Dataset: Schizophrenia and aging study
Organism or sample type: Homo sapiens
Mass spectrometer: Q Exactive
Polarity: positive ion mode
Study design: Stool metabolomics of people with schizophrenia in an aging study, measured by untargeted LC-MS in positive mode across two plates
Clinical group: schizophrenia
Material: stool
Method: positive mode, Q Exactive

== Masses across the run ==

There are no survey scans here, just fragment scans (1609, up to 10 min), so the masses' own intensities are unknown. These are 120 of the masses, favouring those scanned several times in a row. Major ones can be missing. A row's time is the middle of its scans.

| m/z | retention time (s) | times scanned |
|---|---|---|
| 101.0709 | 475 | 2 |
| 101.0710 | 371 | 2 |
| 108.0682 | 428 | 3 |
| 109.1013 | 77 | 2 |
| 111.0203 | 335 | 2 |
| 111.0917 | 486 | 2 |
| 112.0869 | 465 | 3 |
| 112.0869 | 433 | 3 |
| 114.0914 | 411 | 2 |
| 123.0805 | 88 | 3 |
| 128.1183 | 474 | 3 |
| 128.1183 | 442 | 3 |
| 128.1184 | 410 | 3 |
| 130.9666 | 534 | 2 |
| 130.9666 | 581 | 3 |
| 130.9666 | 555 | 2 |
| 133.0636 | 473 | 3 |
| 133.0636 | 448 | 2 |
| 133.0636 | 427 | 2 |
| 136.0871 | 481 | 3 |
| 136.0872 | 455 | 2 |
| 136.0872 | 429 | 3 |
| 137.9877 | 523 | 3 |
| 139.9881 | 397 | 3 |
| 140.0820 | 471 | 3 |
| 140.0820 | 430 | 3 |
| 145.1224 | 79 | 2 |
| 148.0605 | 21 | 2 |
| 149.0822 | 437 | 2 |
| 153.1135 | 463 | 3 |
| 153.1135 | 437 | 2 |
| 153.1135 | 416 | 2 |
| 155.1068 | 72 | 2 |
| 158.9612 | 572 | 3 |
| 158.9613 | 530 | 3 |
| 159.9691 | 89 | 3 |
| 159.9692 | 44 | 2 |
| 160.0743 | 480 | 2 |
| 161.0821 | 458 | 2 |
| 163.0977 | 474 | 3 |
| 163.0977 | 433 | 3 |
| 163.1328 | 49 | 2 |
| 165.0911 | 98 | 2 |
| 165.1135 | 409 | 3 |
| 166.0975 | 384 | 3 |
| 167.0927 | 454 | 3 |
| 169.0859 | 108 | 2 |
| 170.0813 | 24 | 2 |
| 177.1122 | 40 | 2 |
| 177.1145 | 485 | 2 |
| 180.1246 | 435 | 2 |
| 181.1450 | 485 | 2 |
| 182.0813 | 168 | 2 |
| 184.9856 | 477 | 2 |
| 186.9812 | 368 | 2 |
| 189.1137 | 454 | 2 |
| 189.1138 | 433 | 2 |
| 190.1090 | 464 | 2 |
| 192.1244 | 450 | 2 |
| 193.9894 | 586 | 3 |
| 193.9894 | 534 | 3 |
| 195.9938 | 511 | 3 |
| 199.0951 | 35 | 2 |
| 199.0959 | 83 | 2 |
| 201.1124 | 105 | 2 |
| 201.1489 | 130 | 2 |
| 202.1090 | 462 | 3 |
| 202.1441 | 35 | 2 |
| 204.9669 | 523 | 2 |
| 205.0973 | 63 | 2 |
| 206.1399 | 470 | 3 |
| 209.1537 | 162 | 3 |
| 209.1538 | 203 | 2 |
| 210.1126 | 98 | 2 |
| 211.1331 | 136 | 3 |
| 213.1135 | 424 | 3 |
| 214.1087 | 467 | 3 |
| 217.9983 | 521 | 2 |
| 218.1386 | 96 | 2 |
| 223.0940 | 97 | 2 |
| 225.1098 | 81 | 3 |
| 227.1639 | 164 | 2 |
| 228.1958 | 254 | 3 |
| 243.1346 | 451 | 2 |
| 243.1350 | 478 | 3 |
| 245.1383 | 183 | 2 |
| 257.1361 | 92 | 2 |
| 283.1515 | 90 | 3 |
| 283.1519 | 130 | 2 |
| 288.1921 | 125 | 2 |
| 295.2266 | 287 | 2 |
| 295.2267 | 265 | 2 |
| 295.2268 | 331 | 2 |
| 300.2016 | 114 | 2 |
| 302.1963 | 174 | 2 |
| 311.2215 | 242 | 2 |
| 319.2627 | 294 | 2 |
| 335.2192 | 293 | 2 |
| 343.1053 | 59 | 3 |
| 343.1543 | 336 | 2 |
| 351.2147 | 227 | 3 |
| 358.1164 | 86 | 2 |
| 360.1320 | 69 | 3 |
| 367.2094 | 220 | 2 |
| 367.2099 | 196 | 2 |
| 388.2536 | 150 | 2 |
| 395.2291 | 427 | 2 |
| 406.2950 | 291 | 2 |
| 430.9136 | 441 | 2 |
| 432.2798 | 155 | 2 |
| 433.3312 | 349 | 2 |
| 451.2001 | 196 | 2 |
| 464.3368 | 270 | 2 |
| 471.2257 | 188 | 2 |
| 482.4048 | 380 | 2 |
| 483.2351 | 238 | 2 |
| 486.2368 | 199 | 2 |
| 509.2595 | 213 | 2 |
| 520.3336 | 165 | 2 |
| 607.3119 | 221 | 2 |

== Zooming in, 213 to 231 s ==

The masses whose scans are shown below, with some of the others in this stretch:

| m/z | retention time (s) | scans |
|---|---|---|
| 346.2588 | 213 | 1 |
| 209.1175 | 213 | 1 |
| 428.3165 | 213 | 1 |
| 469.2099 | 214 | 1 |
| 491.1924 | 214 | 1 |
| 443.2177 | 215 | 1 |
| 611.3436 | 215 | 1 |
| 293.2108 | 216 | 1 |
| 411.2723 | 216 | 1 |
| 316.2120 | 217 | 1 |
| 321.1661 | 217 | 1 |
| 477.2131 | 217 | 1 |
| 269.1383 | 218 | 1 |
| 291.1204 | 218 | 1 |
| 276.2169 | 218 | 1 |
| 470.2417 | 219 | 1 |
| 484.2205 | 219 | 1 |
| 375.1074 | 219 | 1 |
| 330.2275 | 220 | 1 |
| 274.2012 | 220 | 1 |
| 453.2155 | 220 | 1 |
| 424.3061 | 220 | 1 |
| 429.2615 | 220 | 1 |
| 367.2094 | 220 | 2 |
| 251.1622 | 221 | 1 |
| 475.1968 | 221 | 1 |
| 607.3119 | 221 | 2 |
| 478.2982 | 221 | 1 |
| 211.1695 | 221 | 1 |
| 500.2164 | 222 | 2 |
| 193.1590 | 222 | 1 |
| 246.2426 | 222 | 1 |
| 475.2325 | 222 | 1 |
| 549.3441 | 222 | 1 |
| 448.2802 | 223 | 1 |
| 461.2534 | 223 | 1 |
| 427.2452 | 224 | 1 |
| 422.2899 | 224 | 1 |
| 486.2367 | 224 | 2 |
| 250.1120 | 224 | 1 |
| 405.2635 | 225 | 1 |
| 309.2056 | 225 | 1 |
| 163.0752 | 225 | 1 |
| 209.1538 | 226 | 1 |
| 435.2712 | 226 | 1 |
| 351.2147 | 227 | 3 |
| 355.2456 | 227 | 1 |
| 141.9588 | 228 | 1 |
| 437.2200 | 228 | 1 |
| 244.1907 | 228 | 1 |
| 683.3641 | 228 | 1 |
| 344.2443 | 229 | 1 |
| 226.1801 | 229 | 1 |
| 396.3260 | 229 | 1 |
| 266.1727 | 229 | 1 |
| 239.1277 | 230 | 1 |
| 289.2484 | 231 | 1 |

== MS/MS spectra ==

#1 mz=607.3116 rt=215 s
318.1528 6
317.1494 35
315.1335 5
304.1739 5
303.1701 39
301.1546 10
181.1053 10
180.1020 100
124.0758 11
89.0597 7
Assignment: Best ion formula, uncertain: C33H43N4O7+. (p = 0.89). Class: Tetrapyrroles and derivatives.
Peak assignments: 317.1494 = C17H21N2O4+ | 315.1335 = C17H19N2O4+ | 303.1701 = C17H23N2O3+ | 301.1546 = C17H21N2O3+ | 180.1020 = C10H14NO2+ | 124.0758 = C7H10NO+

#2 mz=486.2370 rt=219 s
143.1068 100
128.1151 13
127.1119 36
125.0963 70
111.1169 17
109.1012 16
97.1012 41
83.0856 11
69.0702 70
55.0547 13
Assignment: Best ion formula, uncertain: C20H40NO10S+. Another ion of the same compound would help confirm this. (p = 0.76).
Peak assignments: 143.1068 = C8H15O2+ | 127.1119 = C8H15O+ | 125.0963 = C8H13O+ | 111.1169 = C8H15+ | 109.1012 = C8H13+ | 97.1012 = C7H13+ | 83.0856 = C6H11+ | 69.0702 = C5H9+ | 55.0547 = C4H7+

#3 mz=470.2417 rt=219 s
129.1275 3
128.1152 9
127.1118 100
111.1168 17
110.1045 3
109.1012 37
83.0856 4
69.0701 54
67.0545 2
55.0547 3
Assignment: Small ions: 127.1118 C8H15O+, 111.1168 C8H15+, 109.1012 C8H13+, 69.0701 C5H9+. Tentative formulas, best first: C20H40NO9S+, score 0.27. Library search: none.

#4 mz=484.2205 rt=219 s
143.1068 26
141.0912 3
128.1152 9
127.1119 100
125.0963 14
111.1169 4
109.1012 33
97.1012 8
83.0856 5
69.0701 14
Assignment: Small ions: 143.1068 C8H15O2+, 127.1119 C8H15O+, 125.0963 C8H13O+, 109.1012 C8H13+, 97.1012 C7H13+, 69.0701 C5H9+. Tentative formulas, best first: C22H35N3O7P+, score 0.39. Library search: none.

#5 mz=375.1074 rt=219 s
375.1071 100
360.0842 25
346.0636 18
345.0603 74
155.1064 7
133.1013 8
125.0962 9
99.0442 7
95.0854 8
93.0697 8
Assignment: Likely formula C19H18O8 ([M+H]+, ion C19H19O8+). (p = 0.99).
Peak assignments: 375.1071 = C19H19O8+ precursor | 360.0842 = C18H16O8+• | 345.0603 = C17H13O8+ loss of C2H6 | 133.1013 = C10H13+ | 125.0962 = C8H13O+ | 99.0442 = C5H7O2+ | 95.0854 = C7H11+ | 93.0697 = C7H9+

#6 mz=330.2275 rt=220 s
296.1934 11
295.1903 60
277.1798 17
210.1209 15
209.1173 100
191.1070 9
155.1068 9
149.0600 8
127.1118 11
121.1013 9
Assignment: Likely formula C17H28O5 ([M+NH4]+, ion C17H32NO5+). Some main peaks are unassigned, so the spectrum may be mixed.

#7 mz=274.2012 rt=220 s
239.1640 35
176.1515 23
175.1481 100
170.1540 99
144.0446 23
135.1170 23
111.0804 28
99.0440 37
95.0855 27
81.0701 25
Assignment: Composition C14H28NO4+; not identified further. (p = 1.00).
Peak assignments: 239.1640 = C14H23O3+ loss of H2O + NH3 | 175.1481 = C13H19+ | 170.1540 = C10H20NO+ loss of C4H8O3 | 135.1170 = C10H15+ | 111.0804 = C7H11O+ loss of C7H17NO3 | 99.0440 = C5H7O2+ loss of C9H21NO2 | 95.0855 = C7H11+ loss of C7H17NO4 | 81.0701 = C6H9+ loss of C8H19NO4

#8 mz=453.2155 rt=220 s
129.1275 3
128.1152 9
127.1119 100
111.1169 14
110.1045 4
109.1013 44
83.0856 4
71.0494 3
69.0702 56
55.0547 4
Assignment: Best ion formula, uncertain: C20H37O9S+. Another ion of the same compound would help confirm this. (p = 0.75).
Peak assignments: 127.1119 = C8H15O+ | 111.1169 = C8H15+ | 109.1013 = C8H13+ | 83.0856 = C6H11+ | 69.0702 = C5H9+

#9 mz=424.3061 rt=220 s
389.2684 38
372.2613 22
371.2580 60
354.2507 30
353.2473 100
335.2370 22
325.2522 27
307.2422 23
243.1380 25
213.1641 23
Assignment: Tentatively CC(CCC(=O)O)C1CCC2C3C(=O)C(O)C4CC(O)CCC4(C)C3CCC12C or a related isomer (C24H38O5, [M+NH4]+). (p = 0.70).
Peak assignments: 389.2684 = C24H37O4+ loss of H2O + NH3 | 371.2580 = C24H35O3+ loss of 2 H2O + NH3 | 353.2473 = C24H33O2+ | 335.2370 = C24H31O+ | 325.2522 = C23H33O+ | 307.2422 = C23H31+ | 213.1641 = C16H21+
Possible structures for C24H38O5 [M+NH4]+ (probability): 0.13 CC(CCC(=O)O)C1CCC2C3C(=O)C(O)C4CC(O)CCC4(C)C3CCC12C | 0.87 something else

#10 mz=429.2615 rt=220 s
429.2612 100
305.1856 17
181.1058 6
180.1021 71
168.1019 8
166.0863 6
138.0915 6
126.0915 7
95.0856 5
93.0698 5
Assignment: Elutes with scan 9, and together they fit one molecule, C24H38O5, as [M+NH4]+ there and [M+Na]+ here. The ion is then C24H38NaO5+.

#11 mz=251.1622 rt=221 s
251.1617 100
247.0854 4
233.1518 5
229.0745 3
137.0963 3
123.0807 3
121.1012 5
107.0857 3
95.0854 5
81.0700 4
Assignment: Precursor loses H2O to 233.1518. Small ions: 95.0854 C7H11+, 81.0700 C6H9+. Tentative formulas, best first: C13H24NaO3+, score 0.08. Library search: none.

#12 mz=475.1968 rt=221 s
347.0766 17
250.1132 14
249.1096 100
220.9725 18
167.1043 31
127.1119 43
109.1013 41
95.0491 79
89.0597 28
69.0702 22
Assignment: Best ion formula, uncertain: C20H36NaO9S+. (p = 0.76).
Peak assignments: 347.0766 = C12H20NaO8S+ loss of C8H16O | 249.1096 = C12H18NaO4+ | 220.9725 = C4H6NaO7S+ | 167.1043 = C8H16NaO2+ | 127.1119 = C8H15O+ | 109.1013 = C8H13+ | 95.0491 = C6H7O+ | 89.0597 = C4H9O2+ | 69.0702 = C5H9+

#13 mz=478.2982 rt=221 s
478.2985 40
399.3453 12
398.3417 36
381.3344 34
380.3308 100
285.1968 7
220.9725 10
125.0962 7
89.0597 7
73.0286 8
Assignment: Best ion formula, uncertain: C27H44NO4S+. (p = 0.59).
Peak assignments: 478.2985 = C27H44NO4S+ precursor | 398.3417 = C27H44NO+ loss of SO3 | 380.3308 = C27H42N+ loss of H2O4S | 125.0962 = C8H13O+ | 73.0286 = C3H5O2+

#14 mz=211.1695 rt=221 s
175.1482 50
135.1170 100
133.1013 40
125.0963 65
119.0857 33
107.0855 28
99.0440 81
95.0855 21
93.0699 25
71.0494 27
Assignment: Likely formula C13H22O2 ([M+H]+, ion C13H23O2+). (p = 0.95).
Peak assignments: 175.1482 = C13H19+ loss of 2 H2O | 135.1170 = C10H15+ loss of C3H8O2 | 133.1013 = C10H13+ | 125.0963 = C8H13O+ loss of C5H10O | 107.0855 = C8H11+ loss of C5H12O2 | 99.0440 = C5H7O2+ loss of C8H16 | 95.0855 = C7H11+ loss of C6H12O2 | 93.0699 = C7H9+ loss of C6H14O2 | 71.0494 = C4H7O+ loss of C9H16O

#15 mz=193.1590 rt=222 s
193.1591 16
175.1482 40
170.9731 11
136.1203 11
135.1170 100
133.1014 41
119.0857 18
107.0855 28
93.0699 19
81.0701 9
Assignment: Appears at about the same time as scan 14, and the two masses fit one molecule, C13H22O2, as [M+H]+ there and [M+H-H2O]+ here. That would make the ion C13H21O+.
Peak assignments: 193.1591 = C13H21O+ precursor | 175.1482 = C13H19+ loss of H2O | 135.1170 = C10H15+ loss of C3H6O | 133.1014 = C10H13+ loss of C3H8O | 119.0857 = C9H11+ loss of C4H10O | 107.0855 = C8H11+ loss of C5H10O | 93.0699 = C7H9+ loss of C6H12O | 81.0701 = C6H9+ loss of C7H12O

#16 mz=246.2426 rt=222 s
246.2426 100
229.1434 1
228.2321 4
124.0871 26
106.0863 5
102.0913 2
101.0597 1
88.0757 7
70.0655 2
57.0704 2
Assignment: Composition C14H32NO2+; not identified further.

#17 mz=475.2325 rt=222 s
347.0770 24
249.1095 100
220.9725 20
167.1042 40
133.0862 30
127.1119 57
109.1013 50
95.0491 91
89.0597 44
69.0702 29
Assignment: Best ion formula, uncertain: C26H35O8+. (p = 0.60).
Peak assignments: 347.0770 = C17H15O8+ loss of C9H20 | 133.0862 = C6H13O3+ | 127.1119 = C8H15O+ | 109.1013 = C8H13+ | 95.0491 = C6H7O+ | 89.0597 = C4H9O2+ | 69.0702 = C5H9+

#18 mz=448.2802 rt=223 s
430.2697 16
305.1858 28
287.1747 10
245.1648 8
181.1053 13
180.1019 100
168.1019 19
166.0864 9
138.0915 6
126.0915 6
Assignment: Best ion formula, uncertain: C24H38N3O5+. (p = 0.61).
Peak assignments: 430.2697 = C24H36N3O4+ loss of H2O | 305.1858 = C17H25N2O3+ loss of C7H13NO2 | 287.1747 = C17H23N2O2+ loss of C7H15NO3 | 245.1648 = C15H21N2O+ | 180.1019 = C10H14NO2+ | 168.1019 = C9H14NO2+ | 166.0864 = C9H12NO2+ | 138.0915 = C8H12NO+ | 126.0915 = C7H12NO+

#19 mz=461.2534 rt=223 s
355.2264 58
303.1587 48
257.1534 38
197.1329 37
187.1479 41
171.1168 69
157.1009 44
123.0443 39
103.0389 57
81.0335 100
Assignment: Likely formula C26H36O7 ([M+H]+, ion C26H37O7+). (p = 0.90).
Peak assignments: 355.2264 = C23H31O3+ loss of C3H6O4 | 303.1587 = C18H23O4+ loss of C8H14O3 | 257.1534 = C17H21O2+ | 197.1329 = C15H17+ | 187.1479 = C14H19+ | 171.1168 = C13H15+ | 157.1009 = C12H13+ | 123.0443 = C7H7O2+ | 103.0389 = C4H7O3+ | 81.0335 = C5H5O+

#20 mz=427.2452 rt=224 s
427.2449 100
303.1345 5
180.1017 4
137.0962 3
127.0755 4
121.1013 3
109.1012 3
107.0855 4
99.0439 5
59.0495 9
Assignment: Likely formula C24H36O5 ([M+Na]+, ion C24H36NaO5+). Another ion of the same compound would help confirm this. (p = 0.82).
Peak assignments: 427.2449 = C24H36NaO5+ precursor | 137.0962 = C9H13O+ | 127.0755 = C7H11O2+ | 121.1013 = C9H13+ | 109.1012 = C8H13+ | 107.0855 = C8H11+ | 99.0439 = C5H7O2+ | 59.0495 = C3H7O+

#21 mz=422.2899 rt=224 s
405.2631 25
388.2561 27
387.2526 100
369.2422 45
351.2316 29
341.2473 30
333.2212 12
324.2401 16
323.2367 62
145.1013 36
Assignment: Appears at about the same time as scan 20, and together they fit one molecule, C24H36O5, as [M+Na]+ there and [M+NH4]+ here. Tentatively 3a-7,12-diketo-cholanic-acid, CC(CCC(=O)O)C1CCC2C3C(=O)CC4CC(O)CCC4(C)C3CC(=O)C12C or a related isomer (C24H36O5, [M+NH4]+). (p = 0.65). Class: Steroids and steroid derivatives.
Peak assignments: 405.2631 = C24H37O5+ loss of NH3 | 387.2526 = C24H35O4+ loss of H2O + NH3 | 369.2422 = C24H33O3+ loss of 2 H2O + NH3 | 351.2316 = C24H31O2+ | 341.2473 = C23H33O2+ | 333.2212 = C24H29O+ | 323.2367 = C23H31O+ | 145.1013 = C11H13+
Possible structures for C24H36O5 [M+NH4]+ (probability): 0.34 3a-7,12-diketo-cholanic-acid, CC(CCC(=O)O)C1CCC2C3C(=O)CC4CC(O)CCC4(C)C3CC(=O)C12C | 0.05 3alpha-Hydroxy-1,7-dioxo-5beta-cholan-24-oic Acid, CC(CCC(=O)O)C1CCC2C3C(=O)CC4CC(O)CC(=O)C4(C)C3CCC12C | 0.03 CC(CCC(=O)O)C1CCC2C3CC(=O)C4CC(=O)CCC4(C)C3CC(O)C12C | 0.58 something else

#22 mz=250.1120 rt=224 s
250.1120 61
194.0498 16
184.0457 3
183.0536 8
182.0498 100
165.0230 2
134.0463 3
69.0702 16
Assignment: Composition C11H16N5S+; not identified further. (p = 1.00).
Peak assignments: 250.1120 = C11H16N5S+ precursor | 194.0498 = C7H8N5S+ loss of C4H8 | 182.0498 = C6H8N5S+ loss of C5H8 | 69.0702 = C5H9+ loss of C6H7N5S

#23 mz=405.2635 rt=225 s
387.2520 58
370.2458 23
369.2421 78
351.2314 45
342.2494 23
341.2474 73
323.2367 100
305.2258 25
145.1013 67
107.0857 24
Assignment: Appears at about the same time as scan 21, and together they fit one molecule, C24H36O5, as [M+NH4]+ there and [M+H]+ here. C24H36O5, [M+H]+: 3a-7,12-diketo-cholanic-acid or an isomer (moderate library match). CC(CCC(=O)O)C1CCC2C3C(=O)CC4CC(O)CCC4(C)C3CC(=O)C12C.
Peak assignments: 369.2421 = C24H33O3+ loss of 2 H2O | 351.2314 = C24H31O2+ loss of 3 H2O | 341.2474 = C23H33O2+ loss of CH2O2 + H2O | 323.2367 = C23H31O+ | 305.2258 = C23H29+ | 145.1013 = C11H13+ | 107.0857 = C8H11+

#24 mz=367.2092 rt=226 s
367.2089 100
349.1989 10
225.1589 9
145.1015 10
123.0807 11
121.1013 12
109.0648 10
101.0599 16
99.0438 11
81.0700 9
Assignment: Best ion formula, uncertain: C18H32NaO6+. Another ion of the same compound would help confirm this. (p = 0.60).
Peak assignments: 367.2089 = C18H32NaO6+ precursor | 349.1989 = C18H30NaO5+ loss of H2O | 145.1015 = C11H13+ | 123.0807 = C8H11O+ | 121.1013 = C9H13+ | 109.0648 = C7H9O+ | 101.0599 = C5H9O2+ | 99.0438 = C5H7O2+ | 81.0700 = C6H9+

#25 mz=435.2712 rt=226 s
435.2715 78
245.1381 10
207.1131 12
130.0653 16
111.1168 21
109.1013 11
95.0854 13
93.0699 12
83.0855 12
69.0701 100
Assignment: Best ion formula, uncertain: C23H40NaO6+. Another ion of the same compound would help confirm this. (p = 0.50).
Peak assignments: 435.2715 = C23H40NaO6+ precursor | 245.1381 = C12H21O5+ loss of C11H19NaO | 111.1168 = C8H15+ | 109.1013 = C8H13+ | 95.0854 = C7H11+ | 93.0699 = C7H9+ | 83.0855 = C6H11+ | 69.0701 = C5H9+

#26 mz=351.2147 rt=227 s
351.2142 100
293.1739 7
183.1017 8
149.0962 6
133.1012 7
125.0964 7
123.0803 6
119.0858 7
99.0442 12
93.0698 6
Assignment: Small ions: 149.0962 C10H13O+, 133.1012 C10H13+, 125.0964 C8H13O+, 123.0803 C8H11O+, 119.0858 C9H11+, 99.0442 C5H7O2+, 93.0698 C7H9+. No confident formula. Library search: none.

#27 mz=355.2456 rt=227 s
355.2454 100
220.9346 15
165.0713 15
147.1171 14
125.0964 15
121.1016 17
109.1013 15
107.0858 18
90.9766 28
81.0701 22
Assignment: Likely formula C18H36O5 ([M+Na]+, ion C18H36NaO5+). Another ion of the same compound would help confirm this. (p = 0.77).
Peak assignments: 355.2454 = C18H36NaO5+ precursor | 147.1171 = C11H15+ | 125.0964 = C8H13O+ | 121.1016 = C9H13+ | 109.1013 = C8H13+ | 107.0858 = C8H11+ | 81.0701 = C6H9+

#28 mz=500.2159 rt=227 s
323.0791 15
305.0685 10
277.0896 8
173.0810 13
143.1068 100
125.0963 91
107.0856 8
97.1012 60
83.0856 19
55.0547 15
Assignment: Small ions: 173.0810 C8H13O4+, 143.1068 C8H15O2+, 125.0963 C8H13O+, 107.0856 C8H11+, 97.1012 C7H13+, 83.0856 C6H11+, 55.0547 C4H7+. No confident formula. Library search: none.

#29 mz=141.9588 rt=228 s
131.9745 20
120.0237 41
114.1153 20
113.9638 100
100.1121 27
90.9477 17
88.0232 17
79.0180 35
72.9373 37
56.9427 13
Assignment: Likely iron adduct ion: FeC3H4NO2+. (p = 0.97)

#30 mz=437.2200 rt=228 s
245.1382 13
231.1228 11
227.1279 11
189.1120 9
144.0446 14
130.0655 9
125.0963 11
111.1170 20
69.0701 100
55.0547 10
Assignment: Small ions: 130.0655 C9H8N+, 125.0963 C8H13O+, 111.1170 C8H15+, 69.0701 C5H9+, 55.0547 C4H7+. Tentative formulas, best first: C27H30N2NaO2+, score 0.11. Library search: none.

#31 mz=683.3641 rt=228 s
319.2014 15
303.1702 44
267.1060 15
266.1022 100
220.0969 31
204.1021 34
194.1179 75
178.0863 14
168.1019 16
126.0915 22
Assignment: Small ions: 168.1019 C9H14NO2+, 126.0915 C7H12NO+. No confident formula. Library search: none.

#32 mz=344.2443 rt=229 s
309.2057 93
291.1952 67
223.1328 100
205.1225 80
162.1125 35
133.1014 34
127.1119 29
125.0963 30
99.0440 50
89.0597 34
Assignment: Composition C18H34NO5+; not identified further. (p = 0.97).
Peak assignments: 309.2057 = C18H29O4+ loss of H2O + NH3 | 291.1952 = C18H27O3+ loss of 2 H2O + NH3 | 162.1125 = C7H16NO3+ loss of C11H18O2 | 133.1014 = C10H13+ | 127.1119 = C8H15O+ | 125.0963 = C8H13O+ | 99.0440 = C5H7O2+

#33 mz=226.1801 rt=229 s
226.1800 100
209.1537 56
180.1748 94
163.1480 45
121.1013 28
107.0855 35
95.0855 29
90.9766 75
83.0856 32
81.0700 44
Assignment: Best ion formula, uncertain: C13H24NO2+. (p = 0.88).
Peak assignments: 226.1800 = C13H24NO2+ precursor | 209.1537 = C13H21O2+ loss of NH3 | 180.1748 = C12H22N+ loss of CH2O2 | 163.1480 = C12H19+ loss of CH5NO2 | 121.1013 = C9H13+ loss of C4H11NO2 | 107.0855 = C8H11+ loss of C5H13NO2 | 95.0855 = C7H11+ loss of C6H13NO2 | 83.0856 = C6H11+ loss of C7H13NO2 | 81.0700 = C6H9+ loss of C7H15NO2

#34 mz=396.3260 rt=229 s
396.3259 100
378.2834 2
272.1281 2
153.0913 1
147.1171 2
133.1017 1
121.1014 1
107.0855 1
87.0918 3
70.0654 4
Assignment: Small ions: 153.0913 C9H13O2+, 147.1171 C11H15+, 133.1017 C10H13+, 121.1014 C9H13+, 107.0855 C8H11+, 87.0918 C4H11N2+, 70.0654 C4H8N+. Commonly read as 70.0654 (proline immonium), though other structures fit. No confident formula. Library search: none.

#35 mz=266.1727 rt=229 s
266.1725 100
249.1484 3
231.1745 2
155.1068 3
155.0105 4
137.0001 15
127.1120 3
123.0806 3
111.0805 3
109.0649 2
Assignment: Best ion formula, uncertain: C13H25NNaO3+. This scan alone may not settle the call. (p = 0.82).
Peak assignments: 266.1725 = C13H25NNaO3+ precursor | 155.1068 = C9H15O2+ loss of C4H10NNaO | 127.1120 = C8H15O+ loss of C5H10NNaO2 | 123.0806 = C8H11O+ | 111.0805 = C7H11O+ loss of C6H14NNaO2 | 109.0649 = C7H9O+

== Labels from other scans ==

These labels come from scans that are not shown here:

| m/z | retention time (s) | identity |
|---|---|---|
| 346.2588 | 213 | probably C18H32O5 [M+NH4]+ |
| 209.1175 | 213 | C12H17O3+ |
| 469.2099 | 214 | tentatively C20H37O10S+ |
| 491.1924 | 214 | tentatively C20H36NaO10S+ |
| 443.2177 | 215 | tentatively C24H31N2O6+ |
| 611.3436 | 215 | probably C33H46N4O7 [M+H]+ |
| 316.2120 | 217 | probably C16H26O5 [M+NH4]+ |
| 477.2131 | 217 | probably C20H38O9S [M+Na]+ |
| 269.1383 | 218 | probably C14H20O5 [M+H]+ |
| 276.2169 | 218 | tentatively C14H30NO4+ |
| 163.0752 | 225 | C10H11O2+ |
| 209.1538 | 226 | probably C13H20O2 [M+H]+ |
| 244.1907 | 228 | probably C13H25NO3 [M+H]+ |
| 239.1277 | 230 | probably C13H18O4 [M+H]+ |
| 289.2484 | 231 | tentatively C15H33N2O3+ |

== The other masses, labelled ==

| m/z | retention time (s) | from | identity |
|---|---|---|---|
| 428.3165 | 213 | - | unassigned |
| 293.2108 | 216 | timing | probably [M+H-2H2O]+ of the molecule that gives 346.2588 (C18H32O5) |
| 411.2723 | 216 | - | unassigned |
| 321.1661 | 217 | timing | probably [M+Na]+ of the molecule that gives 316.2120 (C16H26O5) |
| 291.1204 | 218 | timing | probably [M+Na]+ of the molecule that gives 269.1383 (C14H20O5) |
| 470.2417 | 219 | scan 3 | unassigned |
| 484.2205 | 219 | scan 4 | unassigned |
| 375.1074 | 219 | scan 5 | probably C19H18O8 [M+H]+ |
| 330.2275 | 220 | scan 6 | probably C17H28O5 [M+NH4]+ (the spectrum may be mixed) |
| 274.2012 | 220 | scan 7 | C14H28NO4+ |
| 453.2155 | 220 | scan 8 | tentatively C20H37O9S+ |
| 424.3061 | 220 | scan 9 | tentatively CC(CCC(=O)O)C1CCC2C3C(=O)C(O)C4CC(O)CCC4(C)C3CCC12C or an isomer, C24H38O5 [M+NH4]+ |
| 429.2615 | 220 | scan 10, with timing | probably [M+Na]+ of the molecule that gives 424.3061 (C24H38O5) |
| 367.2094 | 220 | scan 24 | tentatively C18H32NaO6+ |
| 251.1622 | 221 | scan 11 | unassigned |
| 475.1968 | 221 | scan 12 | tentatively C20H36NaO9S+ |
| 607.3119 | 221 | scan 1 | tentatively C33H43N4O7+ |
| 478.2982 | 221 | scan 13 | tentatively C27H44NO4S+ |
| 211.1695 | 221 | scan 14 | probably C13H22O2 [M+H]+ |
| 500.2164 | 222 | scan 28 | unassigned |
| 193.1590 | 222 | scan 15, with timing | probably [M+H-H2O]+ of the molecule that gives 211.1695 (C13H22O2) |
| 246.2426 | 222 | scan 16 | probably C14H32NO2+ |
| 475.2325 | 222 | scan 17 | tentatively C26H35O8+ |
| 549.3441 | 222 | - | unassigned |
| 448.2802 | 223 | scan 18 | tentatively C24H38N3O5+ |
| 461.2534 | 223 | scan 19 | probably C26H36O7 [M+H]+ |
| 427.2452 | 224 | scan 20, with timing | probably [M+Na]+ of the molecule that gives 405.2635 (tentatively 3a-7,12-diketo-cholanic-acid or an isomer) |
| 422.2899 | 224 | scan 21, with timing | probably [M+NH4]+ of the molecule that gives 405.2635 (tentatively 3a-7,12-diketo-cholanic-acid or an isomer) |
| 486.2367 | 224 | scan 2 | tentatively C20H40NO10S+ |
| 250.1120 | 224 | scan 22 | C11H16N5S+ |
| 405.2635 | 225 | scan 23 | tentatively 3a-7,12-diketo-cholanic-acid or an isomer, C24H36O5 [M+H]+ |
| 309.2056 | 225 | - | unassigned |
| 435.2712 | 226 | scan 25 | tentatively C23H40NaO6+ |
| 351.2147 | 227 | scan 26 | unassigned |
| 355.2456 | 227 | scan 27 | probably C18H36O5 [M+Na]+ |
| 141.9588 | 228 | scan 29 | probably an iron adduct ion |
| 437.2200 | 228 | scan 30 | unassigned |
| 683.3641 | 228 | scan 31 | unassigned |
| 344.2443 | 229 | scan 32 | C18H34NO5+ |
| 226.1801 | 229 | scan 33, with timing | probably [M+NH4]+ of the molecule that gives 209.1538 (C13H20O2) |
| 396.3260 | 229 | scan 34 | unassigned |
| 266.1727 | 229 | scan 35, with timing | probably [M+Na]+ of the molecule that gives 244.1907 (C13H25NO3) |

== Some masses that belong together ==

- At 213 s, 2 masses probably come from one molecule, C18H32O5: 346.2588 [M+NH4]+ and 293.2108 [M+H-2H2O]+.
- At 217 s, 2 masses probably come from one molecule, C16H26O5: 316.2120 [M+NH4]+ and 321.1661 [M+Na]+.
- At 218 s, 2 masses probably come from one molecule, C14H20O5: 269.1383 [M+H]+ and 291.1204 [M+Na]+.
- At 220 s, 2 masses probably come from one molecule, tentatively CC(CCC(=O)O)C1CCC2C3C(=O)C(O)C4CC(O)CCC4(C)C3CCC12C or an isomer (C24H38O5): 424.3061 [M+NH4]+ and 429.2615 [M+Na]+.
- At 221 s, 2 masses probably come from one molecule, C13H22O2: 211.1695 [M+H]+ and 193.1590 [M+H-H2O]+.
- At 225 s, 3 masses probably come from one molecule, tentatively 3a-7,12-diketo-cholanic-acid or an isomer (C24H36O5): 405.2635 [M+H]+, 427.2452 [M+Na]+ and 422.2899 [M+NH4]+.
- At 226 s, 2 masses probably come from one molecule, C13H20O2: 209.1538 [M+H]+ and 226.1801 [M+NH4]+.
- At 228 s, 2 masses probably come from one molecule, C13H25NO3: 244.1907 [M+H]+ and 266.1727 [M+Na]+.